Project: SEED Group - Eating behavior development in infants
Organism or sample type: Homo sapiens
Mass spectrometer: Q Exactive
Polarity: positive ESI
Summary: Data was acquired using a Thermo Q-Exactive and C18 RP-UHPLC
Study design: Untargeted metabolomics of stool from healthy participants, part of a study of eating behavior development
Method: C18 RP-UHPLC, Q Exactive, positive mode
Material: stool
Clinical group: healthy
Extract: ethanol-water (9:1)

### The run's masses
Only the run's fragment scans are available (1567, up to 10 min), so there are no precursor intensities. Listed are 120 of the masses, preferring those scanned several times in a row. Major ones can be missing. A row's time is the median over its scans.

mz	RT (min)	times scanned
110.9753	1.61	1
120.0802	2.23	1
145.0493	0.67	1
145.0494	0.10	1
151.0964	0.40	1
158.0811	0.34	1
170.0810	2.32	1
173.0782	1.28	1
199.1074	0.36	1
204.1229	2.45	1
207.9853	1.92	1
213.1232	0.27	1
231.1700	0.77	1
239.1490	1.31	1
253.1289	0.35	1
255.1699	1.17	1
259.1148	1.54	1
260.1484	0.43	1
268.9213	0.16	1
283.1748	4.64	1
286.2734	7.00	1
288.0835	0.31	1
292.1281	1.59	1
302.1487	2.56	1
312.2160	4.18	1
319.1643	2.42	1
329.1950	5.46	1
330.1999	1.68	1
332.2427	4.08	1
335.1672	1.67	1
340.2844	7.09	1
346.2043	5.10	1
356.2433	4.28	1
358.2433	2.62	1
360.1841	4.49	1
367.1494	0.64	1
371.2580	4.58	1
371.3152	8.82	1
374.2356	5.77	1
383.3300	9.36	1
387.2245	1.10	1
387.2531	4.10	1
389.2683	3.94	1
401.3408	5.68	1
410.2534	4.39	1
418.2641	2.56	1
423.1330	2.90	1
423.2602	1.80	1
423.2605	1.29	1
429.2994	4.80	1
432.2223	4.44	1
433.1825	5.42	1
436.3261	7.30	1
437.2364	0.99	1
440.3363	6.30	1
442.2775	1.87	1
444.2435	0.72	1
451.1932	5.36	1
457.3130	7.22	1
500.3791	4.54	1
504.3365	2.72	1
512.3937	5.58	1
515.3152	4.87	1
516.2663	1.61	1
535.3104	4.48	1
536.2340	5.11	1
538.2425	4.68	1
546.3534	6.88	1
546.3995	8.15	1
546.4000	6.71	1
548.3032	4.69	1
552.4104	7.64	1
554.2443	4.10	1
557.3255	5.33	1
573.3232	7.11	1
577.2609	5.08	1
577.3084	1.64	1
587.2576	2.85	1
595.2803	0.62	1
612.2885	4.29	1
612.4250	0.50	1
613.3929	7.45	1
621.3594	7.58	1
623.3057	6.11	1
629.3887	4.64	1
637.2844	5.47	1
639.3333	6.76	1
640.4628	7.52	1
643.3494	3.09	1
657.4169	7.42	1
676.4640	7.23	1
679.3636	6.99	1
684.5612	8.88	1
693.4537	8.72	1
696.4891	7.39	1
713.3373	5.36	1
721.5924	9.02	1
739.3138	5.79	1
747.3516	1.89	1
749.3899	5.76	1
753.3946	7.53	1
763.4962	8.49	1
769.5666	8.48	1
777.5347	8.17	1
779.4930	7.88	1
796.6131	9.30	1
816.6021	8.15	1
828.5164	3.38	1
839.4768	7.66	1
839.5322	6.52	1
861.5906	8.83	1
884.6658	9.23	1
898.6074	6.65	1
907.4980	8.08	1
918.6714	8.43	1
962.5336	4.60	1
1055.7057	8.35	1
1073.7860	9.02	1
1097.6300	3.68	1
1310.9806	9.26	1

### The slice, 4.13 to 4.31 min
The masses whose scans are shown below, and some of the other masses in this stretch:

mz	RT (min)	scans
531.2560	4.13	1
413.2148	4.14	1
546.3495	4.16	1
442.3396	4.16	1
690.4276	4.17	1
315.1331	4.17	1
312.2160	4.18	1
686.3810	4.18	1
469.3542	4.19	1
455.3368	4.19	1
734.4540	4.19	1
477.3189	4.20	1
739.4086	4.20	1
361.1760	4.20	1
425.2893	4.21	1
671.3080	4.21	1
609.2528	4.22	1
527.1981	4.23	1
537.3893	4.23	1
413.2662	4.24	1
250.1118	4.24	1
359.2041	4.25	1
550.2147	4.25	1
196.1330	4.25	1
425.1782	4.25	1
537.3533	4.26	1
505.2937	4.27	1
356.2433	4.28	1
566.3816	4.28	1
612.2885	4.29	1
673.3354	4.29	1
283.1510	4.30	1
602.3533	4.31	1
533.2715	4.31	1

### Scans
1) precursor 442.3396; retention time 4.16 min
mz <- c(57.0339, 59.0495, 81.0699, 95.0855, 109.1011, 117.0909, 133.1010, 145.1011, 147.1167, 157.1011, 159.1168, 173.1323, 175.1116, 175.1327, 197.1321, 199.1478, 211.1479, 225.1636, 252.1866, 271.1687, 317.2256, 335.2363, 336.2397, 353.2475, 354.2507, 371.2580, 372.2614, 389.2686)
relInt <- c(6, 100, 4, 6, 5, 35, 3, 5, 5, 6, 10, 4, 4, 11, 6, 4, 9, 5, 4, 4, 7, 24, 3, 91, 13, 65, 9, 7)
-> Small ions: 159.1168 C12H15+, 157.1011 C12H13+, 117.0909 C6H13O2+, 95.0855 C7H11+, 59.0495 C3H7O+, 57.0339 C3H5O+. Formula: undetermined. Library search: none.

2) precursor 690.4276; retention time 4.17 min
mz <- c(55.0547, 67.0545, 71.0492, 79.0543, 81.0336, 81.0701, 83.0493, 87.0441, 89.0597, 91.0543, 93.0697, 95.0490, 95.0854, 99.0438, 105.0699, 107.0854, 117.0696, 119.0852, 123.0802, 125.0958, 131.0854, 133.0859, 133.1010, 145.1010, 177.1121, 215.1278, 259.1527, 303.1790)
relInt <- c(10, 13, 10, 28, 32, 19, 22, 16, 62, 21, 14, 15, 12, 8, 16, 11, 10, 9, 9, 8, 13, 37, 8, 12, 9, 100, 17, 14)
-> Small ions: 145.1010 C11H13+, 131.0854 C10H11+, 119.0852 C9H11+, 117.0696 C9H9+, 107.0854 C8H11+, 105.0699 C8H9+, 95.0854 C7H11+, 93.0697 C7H9+, 91.0543 C7H7+, 89.0597 C4H9O2+, 87.0441 C4H7O2+, 83.0493 C5H7O+, 81.0701 C6H9+, 81.0336 C5H5O+, 79.0543 C6H7+, 71.0492 C4H7O+, 67.0545 C5H7+, 55.0547 C4H7+. Often a marker: 91.0543 (benzyl or tropylium), 89.0597 (polyethylene glycol unit); isomers are possible. Formula candidates: C31H64NO15+ 0.26. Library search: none.

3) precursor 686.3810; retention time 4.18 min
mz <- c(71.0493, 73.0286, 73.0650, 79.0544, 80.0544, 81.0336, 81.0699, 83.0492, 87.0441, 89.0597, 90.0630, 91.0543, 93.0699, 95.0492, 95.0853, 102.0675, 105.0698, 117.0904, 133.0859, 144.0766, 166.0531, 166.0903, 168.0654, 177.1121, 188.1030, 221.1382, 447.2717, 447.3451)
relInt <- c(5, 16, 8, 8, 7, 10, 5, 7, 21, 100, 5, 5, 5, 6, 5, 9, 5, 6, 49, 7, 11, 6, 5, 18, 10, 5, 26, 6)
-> Small ions: 144.0766 C5H10N3O2+, 105.0698 C8H9+, 95.0853 C7H11+, 95.0492 C6H7O+, 93.0699 C7H9+, 89.0597 C4H9O2+, 87.0441 C4H7O2+, 83.0492 C5H7O+, 81.0336 C5H5O+, 79.0544 C6H7+, 73.0650 C4H9O+, 73.0286 C3H5O2+. Often a marker: 89.0597 (polyethylene glycol unit); isomers are possible. Formula: undetermined. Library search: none.

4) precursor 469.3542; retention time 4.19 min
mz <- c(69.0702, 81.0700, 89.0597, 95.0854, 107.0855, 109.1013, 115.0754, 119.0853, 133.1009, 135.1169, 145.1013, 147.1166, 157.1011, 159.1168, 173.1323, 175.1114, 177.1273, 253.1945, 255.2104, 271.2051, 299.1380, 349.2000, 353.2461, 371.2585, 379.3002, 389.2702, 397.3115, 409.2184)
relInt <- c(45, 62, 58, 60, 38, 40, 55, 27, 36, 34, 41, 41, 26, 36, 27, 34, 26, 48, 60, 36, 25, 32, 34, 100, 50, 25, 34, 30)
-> C27H49O6+; most likely C27H48O6 as [M+H]+. No structure assigned. A better scan would help confirm this. (p = 0.78).
Peaks: 69.0702 C5H9+ | 81.0700 C6H9+ | 95.0854 C7H11+ | 107.0855 C8H11+ | 109.1013 C8H13+ | 115.0754 C6H11O2+ | 119.0853 C9H11+ | 135.1169 C10H15+ | 145.1013 C11H13+ | 147.1166 C11H15+ | 157.1011 C12H13+ | 159.1168 C12H15+ | 173.1323 C13H17+ | 175.1114 C12H15O+ | 177.1273 C12H17O+ | 253.1945 C19H25+ | 255.2104 C19H27+ | 353.2461 C24H33O2+ | 371.2585 C24H35O3+ | 379.3002 C27H39O+ | 389.2702 C24H37O4+ | 397.3115 C27H41O2+

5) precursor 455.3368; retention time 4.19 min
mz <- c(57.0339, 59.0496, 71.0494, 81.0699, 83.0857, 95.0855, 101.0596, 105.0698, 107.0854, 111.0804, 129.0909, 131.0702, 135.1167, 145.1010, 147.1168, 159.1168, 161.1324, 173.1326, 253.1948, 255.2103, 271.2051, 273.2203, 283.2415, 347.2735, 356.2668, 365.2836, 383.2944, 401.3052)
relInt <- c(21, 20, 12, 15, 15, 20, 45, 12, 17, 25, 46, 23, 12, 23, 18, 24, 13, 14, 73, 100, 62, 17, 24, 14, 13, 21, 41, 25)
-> Precursor loses 3 H2O to 401.3052. Small ions: 173.1326 C13H17+, 161.1324 C12H17+, 159.1168 C12H15+, 147.1168 C11H15+, 145.1010 C11H13+, 135.1167 C10H15+, 131.0702 C6H11O3+, 111.0804 C7H11O+, 107.0854 C8H11+, 105.0698 C8H9+, 101.0596 C5H9O2+, 95.0855 C7H11+, 83.0857 C6H11+, 81.0699 C6H9+, 71.0494 C4H7O+, 59.0496 C3H7O+, 57.0339 C3H5O+. Formula candidates: C27H43N4O2+ 0.14. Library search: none. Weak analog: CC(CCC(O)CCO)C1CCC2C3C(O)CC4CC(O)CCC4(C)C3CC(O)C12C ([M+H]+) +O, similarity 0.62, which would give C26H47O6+.

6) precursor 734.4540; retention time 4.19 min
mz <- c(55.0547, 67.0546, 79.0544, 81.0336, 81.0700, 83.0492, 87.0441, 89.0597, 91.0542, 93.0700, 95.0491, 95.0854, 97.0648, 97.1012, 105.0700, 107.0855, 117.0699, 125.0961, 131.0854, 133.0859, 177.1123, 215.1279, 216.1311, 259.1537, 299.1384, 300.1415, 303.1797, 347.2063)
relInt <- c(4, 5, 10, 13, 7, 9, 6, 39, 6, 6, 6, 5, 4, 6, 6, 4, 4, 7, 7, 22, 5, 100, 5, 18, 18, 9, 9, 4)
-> C33H68NO16+; most likely C33H64O16 as [M+NH4]+. No structure assigned. A better scan would help confirm this. (p = 0.75).
Peaks: 67.0546 C5H7+ | 79.0544 C6H7+ | 81.0336 C5H5O+ | 81.0700 C6H9+ | 83.0492 C5H7O+ | 87.0441 C4H7O2+ | 89.0597 C4H9O2+ | 91.0542 C7H7+ | 93.0700 C7H9+ | 95.0491 C6H7O+ | 95.0854 C7H11+ | 97.0648 C6H9O+ | 97.1012 C7H13+ | 105.0700 C8H9+ | 107.0855 C8H11+ | 125.0961 C8H13O+ | 131.0854 C10H11+ | 177.1123 C8H17O4+ | 215.1279 C11H19O4+ | 259.1537 C13H23O5+ | 303.1797 C15H27O6+

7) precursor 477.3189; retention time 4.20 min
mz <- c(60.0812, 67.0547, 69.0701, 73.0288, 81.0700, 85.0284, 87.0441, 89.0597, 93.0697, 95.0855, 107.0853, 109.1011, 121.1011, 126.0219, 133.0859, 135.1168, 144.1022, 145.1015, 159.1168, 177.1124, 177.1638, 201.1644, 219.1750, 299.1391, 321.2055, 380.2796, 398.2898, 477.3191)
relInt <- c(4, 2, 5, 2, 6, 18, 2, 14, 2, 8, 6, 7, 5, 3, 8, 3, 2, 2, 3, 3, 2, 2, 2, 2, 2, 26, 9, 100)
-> Small ions: 159.1168 C12H15+, 145.1015 C11H13+, 144.1022 C7H14NO2+, 135.1168 C10H15+, 121.1011 C9H13+, 109.1011 C8H13+, 107.0853 C8H11+, 95.0855 C7H11+, 93.0697 C7H9+, 89.0597 C4H9O2+, 87.0441 C4H7O2+, 85.0284 C4H5O2+, 81.0700 C6H9+, 73.0288 C3H5O2+, 69.0701 C5H9+, 67.0547 C5H7+, 60.0812 C3H10N+. Often a marker: 89.0597 (polyethylene glycol unit), 85.0284 (the acylcarnitine marker); isomers are possible. Formula: undetermined. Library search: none.

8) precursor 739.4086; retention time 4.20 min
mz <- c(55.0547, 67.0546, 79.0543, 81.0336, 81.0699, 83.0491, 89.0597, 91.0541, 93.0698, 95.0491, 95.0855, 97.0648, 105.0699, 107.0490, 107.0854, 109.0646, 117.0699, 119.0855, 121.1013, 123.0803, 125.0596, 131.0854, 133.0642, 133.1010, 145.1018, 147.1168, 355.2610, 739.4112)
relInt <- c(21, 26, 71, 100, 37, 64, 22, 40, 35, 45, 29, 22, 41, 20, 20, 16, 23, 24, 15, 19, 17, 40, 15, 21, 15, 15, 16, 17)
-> Elutes with scan 6, and together they fit one molecule, C33H64O16, as [M+NH4]+ there and [M+Na]+ here. That would make the ion C33H64NaO16+.
Peaks: 55.0547 C4H7+ | 67.0546 C5H7+ | 79.0543 C6H7+ | 81.0336 C5H5O+ | 81.0699 C6H9+ | 83.0491 C5H7O+ | 89.0597 C4H9O2+ | 91.0541 C7H7+ | 93.0698 C7H9+ | 95.0491 C6H7O+ | 95.0855 C7H11+ | 97.0648 C6H9O+ | 105.0699 C8H9+ | 107.0490 C7H7O+ | 107.0854 C8H11+ | 109.0646 C7H9O+ | 117.0699 C9H9+ | 119.0855 C9H11+ | 121.1013 C9H13+ | 123.0803 C8H11O+ | 125.0596 C7H9O2+ | 131.0854 C10H11+ | 133.0642 C9H9O+ | 145.1018 C11H13+ | 147.1168 C11H15+ | 739.4112 precursor

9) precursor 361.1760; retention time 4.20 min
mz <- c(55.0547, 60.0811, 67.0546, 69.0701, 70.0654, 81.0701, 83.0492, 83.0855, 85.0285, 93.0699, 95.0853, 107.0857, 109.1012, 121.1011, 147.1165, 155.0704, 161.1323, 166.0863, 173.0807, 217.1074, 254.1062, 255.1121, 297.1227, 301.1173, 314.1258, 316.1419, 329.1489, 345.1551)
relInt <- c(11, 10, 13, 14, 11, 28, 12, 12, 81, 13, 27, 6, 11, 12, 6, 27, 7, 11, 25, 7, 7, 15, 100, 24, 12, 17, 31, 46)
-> Tentative composition C19H25N2O5+. A better scan would help confirm this. (p = 0.81).
Peaks: 55.0547 C4H7+ | 60.0811 C3H10N+ | 67.0546 C5H7+ | 69.0701 C5H9+ | 70.0654 C4H8N+ | 81.0701 C6H9+ | 83.0492 C5H7O+ | 83.0855 C6H11+ | 85.0285 C4H5O2+ | 93.0699 C7H9+ | 95.0853 C7H11+ | 107.0857 C8H11+ | 109.1012 C8H13+ | 121.1011 C9H13+ | 147.1165 C11H15+ | 155.0704 C8H11O3+ | 161.1323 C12H17+ | 166.0863 C9H12NO2+ | 173.0807 C8H13O4+ | 217.1074 C10H17O5+ | 255.1121 C15H15N2O2+ | 297.1227 C17H17N2O3+ | 301.1173 C16H17N2O4+ loss of C3H8O | 314.1258 C17H18N2O4+• | 316.1419 C17H20N2O4+• | 329.1489 C18H21N2O4+ loss of CH4O | 345.1551 C19H23NO5+•

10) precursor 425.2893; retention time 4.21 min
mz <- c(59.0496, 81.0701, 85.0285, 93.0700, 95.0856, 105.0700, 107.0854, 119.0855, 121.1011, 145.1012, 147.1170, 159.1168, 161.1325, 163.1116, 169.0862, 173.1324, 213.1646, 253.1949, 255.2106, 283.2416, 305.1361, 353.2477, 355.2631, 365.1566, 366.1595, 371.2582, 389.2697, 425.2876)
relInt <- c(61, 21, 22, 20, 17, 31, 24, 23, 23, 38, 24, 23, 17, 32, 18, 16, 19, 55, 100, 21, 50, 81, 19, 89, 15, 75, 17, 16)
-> Precursor loses 2 H2O to 389.2697, 3 H2O to 371.2582. Small ions: 173.1324 C13H17+, 163.1116 C11H15O+, 161.1325 C12H17+, 159.1168 C12H15+, 147.1170 C11H15+, 145.1012 C11H13+, 121.1011 C9H13+, 119.0855 C9H11+, 107.0854 C8H11+, 105.0700 C8H9+, 95.0856 C7H11+, 93.0700 C7H9+, 85.0285 C4H5O2+, 81.0701 C6H9+, 59.0496 C3H7O+. Formula: undetermined. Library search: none.

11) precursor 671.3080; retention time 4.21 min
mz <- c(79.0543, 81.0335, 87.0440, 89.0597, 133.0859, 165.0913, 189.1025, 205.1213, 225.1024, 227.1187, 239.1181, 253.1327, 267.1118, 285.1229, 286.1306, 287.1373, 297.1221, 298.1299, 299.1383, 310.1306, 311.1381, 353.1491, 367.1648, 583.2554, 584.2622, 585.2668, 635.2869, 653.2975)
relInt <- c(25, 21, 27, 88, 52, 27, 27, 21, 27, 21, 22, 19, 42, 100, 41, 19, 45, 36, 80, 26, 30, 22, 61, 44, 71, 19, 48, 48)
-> Precursor loses H2O to 653.2975, 2 H2O to 635.2869. Small ions: 89.0597 C4H9O2+, 87.0440 C4H7O2+, 81.0335 C5H5O+, 79.0543 C6H7+. Often a marker: 89.0597 (polyethylene glycol unit); isomers are possible. Formula: undetermined. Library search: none.

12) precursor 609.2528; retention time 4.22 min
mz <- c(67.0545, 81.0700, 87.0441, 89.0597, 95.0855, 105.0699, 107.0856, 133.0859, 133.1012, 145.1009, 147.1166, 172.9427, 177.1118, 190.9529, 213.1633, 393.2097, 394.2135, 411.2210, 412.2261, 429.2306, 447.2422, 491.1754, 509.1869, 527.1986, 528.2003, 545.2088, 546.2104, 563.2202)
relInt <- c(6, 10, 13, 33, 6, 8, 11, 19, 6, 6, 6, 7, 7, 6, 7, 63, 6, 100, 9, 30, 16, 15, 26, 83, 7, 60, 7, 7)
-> Small ions: 147.1166 C11H15+, 145.1009 C11H13+, 107.0856 C8H11+, 105.0699 C8H9+, 95.0855 C7H11+, 89.0597 C4H9O2+, 87.0441 C4H7O2+, 81.0700 C6H9+, 67.0545 C5H7+. Often a marker: 89.0597 (polyethylene glycol unit); isomers are possible. Formula: undetermined. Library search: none.

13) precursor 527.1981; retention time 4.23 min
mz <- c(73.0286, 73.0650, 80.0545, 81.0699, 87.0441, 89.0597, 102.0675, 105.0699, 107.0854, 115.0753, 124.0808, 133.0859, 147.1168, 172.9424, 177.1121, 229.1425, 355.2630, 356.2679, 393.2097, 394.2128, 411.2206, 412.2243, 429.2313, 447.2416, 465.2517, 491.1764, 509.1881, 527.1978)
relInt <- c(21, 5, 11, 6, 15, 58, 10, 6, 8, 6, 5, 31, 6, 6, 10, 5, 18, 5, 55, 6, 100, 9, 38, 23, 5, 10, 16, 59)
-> Precursor loses H2O to 509.1881, SO3 to 447.2416. Small ions: 147.1168 C11H15+, 115.0753 C6H11O2+, 107.0854 C8H11+, 105.0699 C8H9+, 89.0597 C4H9O2+, 87.0441 C4H7O2+, 81.0699 C6H9+, 73.0286 C3H5O2+. Often a marker: 89.0597 (polyethylene glycol unit); isomers are possible. Formula: undetermined. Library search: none.

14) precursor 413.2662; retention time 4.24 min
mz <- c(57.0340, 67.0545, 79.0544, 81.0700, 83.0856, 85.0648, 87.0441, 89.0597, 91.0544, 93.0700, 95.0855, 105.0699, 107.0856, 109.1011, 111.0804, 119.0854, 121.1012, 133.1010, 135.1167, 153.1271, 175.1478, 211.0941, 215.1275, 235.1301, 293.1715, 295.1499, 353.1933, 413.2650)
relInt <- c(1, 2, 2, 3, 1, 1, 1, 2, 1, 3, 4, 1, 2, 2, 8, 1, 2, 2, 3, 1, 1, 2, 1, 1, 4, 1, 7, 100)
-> Tentative composition C24H38NaO4+. (p = 0.84).
Peaks: 57.0340 C3H5O+ | 67.0545 C5H7+ | 79.0544 C6H7+ | 81.0700 C6H9+ | 83.0856 C6H11+ | 85.0648 C5H9O+ | 87.0441 C4H7O2+ | 91.0544 C7H7+ | 93.0700 C7H9+ | 95.0855 C7H11+ | 105.0699 C8H9+ | 107.0856 C8H11+ | 109.1011 C8H13+ | 111.0804 C7H11O+ | 119.0854 C9H11+ | 121.1012 C9H13+ | 135.1167 C10H15+ | 153.1271 C10H17O+ | 175.1478 C13H19+ | 211.0941 C9H16NaO4+ | 215.1275 C11H19O4+ | 235.1301 C12H20NaO3+ | 293.1715 C15H26NaO4+ | 413.2650 precursor

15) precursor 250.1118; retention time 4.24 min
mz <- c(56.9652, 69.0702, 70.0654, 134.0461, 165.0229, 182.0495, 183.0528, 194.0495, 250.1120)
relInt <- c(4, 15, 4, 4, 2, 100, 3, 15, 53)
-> Tentatively N-(3-methylbut-2-enyl)-2-methylsulfanyl-7H-purin-6-amine, CSc1nc(NCC=C(C)C)c2[nH]cnc2n1 (C11H15N5S, [M+H]+). (p = 0.61).
Peaks: 69.0702 C5H9+ | 182.0495 C6H8N5S+ loss of C5H8 | 194.0495 C7H8N5S+ loss of C4H8 | 250.1120 precursor
Possible structures for C11H15N5S [M+H]+ (probability): N-(3-methylbut-2-enyl)-2-methylsulfanyl-7H-purin-6-amine, CSc1nc(NCC=C(C)C)c2[nH]cnc2n1, p=0.61 | something else, p=0.39

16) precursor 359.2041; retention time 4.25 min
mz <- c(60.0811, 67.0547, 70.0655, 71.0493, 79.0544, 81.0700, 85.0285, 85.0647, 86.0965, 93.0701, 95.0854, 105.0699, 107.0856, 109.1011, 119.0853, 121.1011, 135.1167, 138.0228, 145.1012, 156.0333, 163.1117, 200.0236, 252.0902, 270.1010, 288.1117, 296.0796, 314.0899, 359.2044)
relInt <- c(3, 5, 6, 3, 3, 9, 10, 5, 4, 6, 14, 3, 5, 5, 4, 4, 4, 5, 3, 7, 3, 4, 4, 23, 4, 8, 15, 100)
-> Small ions: 163.1117 C11H15O+, 145.1012 C11H13+, 135.1167 C10H15+, 121.1011 C9H13+, 119.0853 C9H11+, 109.1011 C8H13+, 107.0856 C8H11+, 105.0699 C8H9+, 95.0854 C7H11+, 93.0701 C7H9+, 86.0965 C5H12N+, 85.0285 C4H5O2+, 81.0700 C6H9+, 79.0544 C6H7+, 71.0493 C4H7O+, 70.0655 C4H8N+, 67.0547 C5H7+, 60.0811 C3H10N+. Often a marker: 86.0965 (leucine or isoleucine immonium), 85.0285 (the acylcarnitine marker), 70.0655 (proline immonium); isomers are possible. Formula: undetermined. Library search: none.

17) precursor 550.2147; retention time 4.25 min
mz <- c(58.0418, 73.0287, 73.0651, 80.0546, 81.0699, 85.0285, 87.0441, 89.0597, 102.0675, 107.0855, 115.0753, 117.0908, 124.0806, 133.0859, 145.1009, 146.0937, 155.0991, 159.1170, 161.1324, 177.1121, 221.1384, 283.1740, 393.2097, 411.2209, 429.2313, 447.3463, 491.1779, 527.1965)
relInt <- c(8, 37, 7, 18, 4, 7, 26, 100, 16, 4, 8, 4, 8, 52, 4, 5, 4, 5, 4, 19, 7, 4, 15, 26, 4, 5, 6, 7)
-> Small ions: 115.0753 C6H11O2+, 89.0597 C4H9O2+, 87.0441 C4H7O2+, 85.0285 C4H5O2+, 73.0651 C4H9O+, 73.0287 C3H5O2+. Often a marker: 89.0597 (polyethylene glycol unit); isomers are possible. Formula candidates: C23H36NO14+ 0.30. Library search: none.

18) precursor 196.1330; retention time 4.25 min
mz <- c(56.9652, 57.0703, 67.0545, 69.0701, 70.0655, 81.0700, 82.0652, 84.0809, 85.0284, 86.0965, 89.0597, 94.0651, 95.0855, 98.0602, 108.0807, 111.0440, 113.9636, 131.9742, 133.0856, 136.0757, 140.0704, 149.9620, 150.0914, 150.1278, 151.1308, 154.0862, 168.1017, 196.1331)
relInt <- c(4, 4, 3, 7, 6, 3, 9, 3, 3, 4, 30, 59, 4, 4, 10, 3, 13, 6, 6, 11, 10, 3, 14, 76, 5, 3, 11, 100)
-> The ion is C11H18NO2+. (p = 0.99).
Peaks: 57.0703 C4H9+ | 69.0701 C5H9+ | 70.0655 C4H8N+ | 81.0700 C6H9+ | 82.0652 C5H8N+ | 84.0809 C5H10N+ | 85.0284 C4H5O2+ | 86.0965 C5H12N+ | 94.0651 C6H8N+ | 95.0855 C7H11+ | 98.0602 C5H8NO+ loss of C6H10O | 108.0807 C7H10N+ loss of C4H8O2 | 136.0757 C8H10NO+ loss of C3H8O | 140.0704 C7H10NO2+ loss of C4H8 | 150.0914 C9H12NO+ loss of C2H6O | 150.1278 C10H16N+ loss of CH2O2 | 168.1017 C9H14NO2+ loss of C2H4 | 196.1331 precursor

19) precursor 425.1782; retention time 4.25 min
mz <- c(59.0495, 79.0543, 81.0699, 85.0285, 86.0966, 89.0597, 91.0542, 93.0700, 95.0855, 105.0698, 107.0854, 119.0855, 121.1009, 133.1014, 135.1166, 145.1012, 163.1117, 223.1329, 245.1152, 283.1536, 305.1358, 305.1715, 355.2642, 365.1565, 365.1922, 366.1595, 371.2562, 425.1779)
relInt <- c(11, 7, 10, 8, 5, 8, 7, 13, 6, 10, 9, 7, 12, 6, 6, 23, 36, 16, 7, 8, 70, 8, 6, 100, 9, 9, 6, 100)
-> C19H30NaO9+; most likely C19H30O9 as [M+Na]+. No structure assigned. (p = 0.95).
Peaks: 59.0495 C3H7O+ | 79.0543 C6H7+ | 81.0699 C6H9+ | 85.0285 C4H5O2+ | 89.0597 C4H9O2+ | 91.0542 C7H7+ | 93.0700 C7H9+ | 95.0855 C7H11+ | 105.0698 C8H9+ | 107.0854 C8H11+ | 119.0855 C9H11+ | 121.1009 C9H13+ | 135.1166 C10H15+ | 145.1012 C11H13+ | 163.1117 C11H15O+ | 223.1329 C13H19O3+ | 245.1152 C13H18NaO3+ | 283.1536 C15H23O5+ | 305.1358 C15H22NaO5+ | 305.1715 C16H26NaO4+ | 365.1565 C17H26NaO7+ loss of C2H4O2 | 425.1779 precursor
Possible structures for C19H30O9 [M+Na]+ (probability): CCC(OC(C)=O)C(C)C1OC(OC(C)=O)(C(=O)OC)CC(OC(C)=O)C1C, p=0.07 | CC(=O)OCC(OC(C)=O)C(OC(C)=O)C1OC(C)(C)CC(OC(C)=O)C1C, p=0.05 | CCC(OC(C)=O)C(OC(C)=O)C1OC(C)(C(=O)OC)CC(OC(C)=O)C1C, p=0.04 | CCC(OC(C)=O)C(OC(C)=O)C1OC(OC(C)=O)(C(=O)OC)CC(C)C1C, p=0.04 | something else, p=0.80

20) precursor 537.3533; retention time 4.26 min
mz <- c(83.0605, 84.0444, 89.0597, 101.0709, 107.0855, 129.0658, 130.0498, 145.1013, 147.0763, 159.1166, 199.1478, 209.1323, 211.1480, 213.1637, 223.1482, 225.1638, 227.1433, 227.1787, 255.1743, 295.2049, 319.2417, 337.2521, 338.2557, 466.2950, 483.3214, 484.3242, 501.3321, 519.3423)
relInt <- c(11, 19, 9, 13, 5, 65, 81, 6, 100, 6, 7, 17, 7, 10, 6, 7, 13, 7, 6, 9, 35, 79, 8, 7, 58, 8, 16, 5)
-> Neutral formula C29H48N2O7 ([M+H]+); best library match Gln-CA, SMILES CC(CCC(=O)NC(CCC(N)=O)C(=O)O)C1CCC2C3C(O)CC4CC(O)CCC4(C)C3CC(O)C12C.
Peaks: 83.0605 C4H7N2+ | 84.0444 C4H6NO+ | 101.0709 C4H9N2O+ | 107.0855 C8H11+ | 129.0658 C5H9N2O2+ | 130.0498 C5H8NO3+ from *C(CCC(N)=O)C(=O)O | 145.1013 C11H13+ | 147.0763 C5H11N2O3+ from *NC(CCC(N)=O)C(=O)O | 159.1166 C12H15+ | 199.1478 C15H19+ | 209.1323 C16H17+ | 211.1480 C16H19+ | 213.1637 C16H21+ | 223.1482 C17H19+ | 225.1638 C17H21+ | 227.1433 C16H19O+ | 227.1787 C17H23+ | 255.1743 C18H23O+ | 295.2049 C21H27O+ | 466.2950 C29H40NO4+ | 483.3214 C29H43N2O4+ loss of 3 H2O | 501.3321 C29H45N2O5+ loss of 2 H2O | 519.3423 C29H47N2O6+ loss of H2O

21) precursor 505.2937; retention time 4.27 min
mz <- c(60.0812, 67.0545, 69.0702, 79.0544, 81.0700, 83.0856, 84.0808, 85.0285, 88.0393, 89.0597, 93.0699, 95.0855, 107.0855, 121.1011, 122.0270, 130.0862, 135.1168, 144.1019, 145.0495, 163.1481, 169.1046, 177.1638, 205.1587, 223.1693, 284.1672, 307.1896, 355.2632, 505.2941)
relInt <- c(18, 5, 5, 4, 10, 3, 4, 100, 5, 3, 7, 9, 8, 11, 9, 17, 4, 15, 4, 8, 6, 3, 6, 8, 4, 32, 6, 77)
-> Small ions: 163.1481 C12H19+, 144.1019 C7H14NO2+, 130.0862 C6H12NO2+, 121.1011 C9H13+, 107.0855 C8H11+, 95.0855 C7H11+, 93.0699 C7H9+, 88.0393 C3H6NO2+, 85.0285 C4H5O2+, 81.0700 C6H9+, 67.0545 C5H7+, 60.0812 C3H10N+. Often a marker: 85.0285 (the acylcarnitine marker); isomers are possible. Formula candidates: C24H45N2O7S+ 0.21. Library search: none.

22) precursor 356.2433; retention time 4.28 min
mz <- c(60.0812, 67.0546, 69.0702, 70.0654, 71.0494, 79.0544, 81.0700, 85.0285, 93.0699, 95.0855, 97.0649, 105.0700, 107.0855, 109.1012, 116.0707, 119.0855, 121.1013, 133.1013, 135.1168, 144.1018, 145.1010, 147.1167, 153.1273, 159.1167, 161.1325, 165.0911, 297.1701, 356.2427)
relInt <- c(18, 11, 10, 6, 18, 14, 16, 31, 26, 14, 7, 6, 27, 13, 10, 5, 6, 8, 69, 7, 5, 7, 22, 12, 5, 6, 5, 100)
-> Lipid: CAR 12:2;O (C19H33NO5, [M+H]+).
Peaks: 60.0812 C3H10N+ | 67.0546 C5H7+ | 69.0702 C5H9+ | 70.0654 C4H8N+ | 71.0494 C4H7O+ | 79.0544 C6H7+ | 81.0700 C6H9+ | 85.0285 C4H5O2+ | 93.0699 C7H9+ | 95.0855 C7H11+ | 97.0649 C6H9O+ | 105.0700 C8H9+ | 107.0855 C8H11+ | 109.1012 C8H13+ | 116.0707 C5H10NO2+ | 119.0855 C9H11+ | 121.1013 C9H13+ | 135.1168 C10H15+ | 144.1018 C7H14NO2+ | 145.1010 C11H13+ | 147.1167 C11H15+ | 153.1273 C10H17O+ | 159.1167 C12H15+ | 161.1325 C12H17+ | 165.0911 C10H13O2+ | 297.1701 C16H25O5+ loss of C3H9N | 356.2427 precursor

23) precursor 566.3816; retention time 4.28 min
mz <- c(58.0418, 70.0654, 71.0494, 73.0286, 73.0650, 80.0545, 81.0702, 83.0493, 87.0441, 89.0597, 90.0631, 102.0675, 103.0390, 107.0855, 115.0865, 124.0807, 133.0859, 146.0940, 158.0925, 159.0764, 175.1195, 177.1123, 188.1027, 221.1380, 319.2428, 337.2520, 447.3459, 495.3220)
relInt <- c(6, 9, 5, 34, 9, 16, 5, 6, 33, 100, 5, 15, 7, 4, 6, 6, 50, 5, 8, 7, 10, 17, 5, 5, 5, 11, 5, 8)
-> Tentatively Citrulline-CA, CC(CCC(=O)NC(CCCNC(N)=O)C(=O)O)C1CCC2C3C(O)CC4CC(O)CCC4(C)C3CC(O)C12C or a related isomer (C30H51N3O7, [M+H]+). A better scan would help confirm this. (p = 0.61).
Peaks: 70.0654 C4H8N+ | 71.0494 C4H7O+ | 73.0286 C3H5O2+ | 73.0650 C4H9O+ | 81.0702 C6H9+ | 83.0493 C5H7O+ | 87.0441 C4H7O2+ | 103.0390 C4H7O3+ | 107.0855 C8H11+ | 115.0865 C5H11N2O+ | 158.0925 C6H12N3O2+ | 159.0764 C6H11N2O3+ | 188.1027 C7H14N3O3+ | 447.3459 C28H47O4+ | 495.3220 C30H43N2O4+
Possible structures for C30H51N3O7 [M+H]+ (probability): Citrulline-CA, CC(CCC(=O)NC(CCCNC(N)=O)C(=O)O)C1CCC2C3C(O)CC4CC(O)CCC4(C)C3CC(O)C12C, p=0.28 | CC(CCC(=O)NC(CCCNC(N)=O)C(=O)O)C1C(O)CC2C3C(O)CC4CC(O)CCC4(C)C3CCC21C (in silico), p=0.04 | something else, p=0.68

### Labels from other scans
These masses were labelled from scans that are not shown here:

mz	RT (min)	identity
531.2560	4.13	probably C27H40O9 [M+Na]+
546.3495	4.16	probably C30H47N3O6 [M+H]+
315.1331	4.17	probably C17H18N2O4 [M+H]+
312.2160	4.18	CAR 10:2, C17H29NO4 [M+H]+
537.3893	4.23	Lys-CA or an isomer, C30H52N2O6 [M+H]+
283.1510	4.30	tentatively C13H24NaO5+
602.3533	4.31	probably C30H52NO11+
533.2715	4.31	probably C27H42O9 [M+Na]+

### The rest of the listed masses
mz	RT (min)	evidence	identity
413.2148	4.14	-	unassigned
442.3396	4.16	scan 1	unassigned
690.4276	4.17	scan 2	unassigned
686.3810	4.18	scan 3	unassigned
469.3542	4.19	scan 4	probably C27H48O6 [M+H]+
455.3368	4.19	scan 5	unassigned
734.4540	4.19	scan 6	probably C33H64O16 [M+NH4]+
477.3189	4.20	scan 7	unassigned
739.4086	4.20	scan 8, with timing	probably [M+Na]+ of the molecule that gives 734.4540 (C33H64O16)
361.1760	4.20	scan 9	tentatively C19H25N2O5+
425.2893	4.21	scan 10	unassigned
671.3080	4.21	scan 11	unassigned
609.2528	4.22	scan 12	unassigned
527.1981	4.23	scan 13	unassigned
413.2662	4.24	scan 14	tentatively C24H38NaO4+
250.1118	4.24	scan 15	tentatively N-(3-methylbut-2-enyl)-2-methylsulfanyl-7H-purin-6-amine, C11H15N5S [M+H]+
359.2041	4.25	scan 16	unassigned
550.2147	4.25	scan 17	unassigned
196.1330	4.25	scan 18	C11H18NO2+
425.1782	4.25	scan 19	probably C19H30O9 [M+Na]+
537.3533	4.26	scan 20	putatively Gln-CA, C29H48N2O7 [M+H]+
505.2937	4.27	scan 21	unassigned
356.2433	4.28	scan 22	CAR 12:2;O, C19H33NO5 [M+H]+
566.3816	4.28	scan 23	tentatively Citrulline-CA or an isomer, C30H51N3O7 [M+H]+
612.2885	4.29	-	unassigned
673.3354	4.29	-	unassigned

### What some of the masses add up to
- At 4.19 min, 2 masses probably come from one molecule, C33H64O16: 734.4540 [M+NH4]+ and 739.4086 [M+Na]+.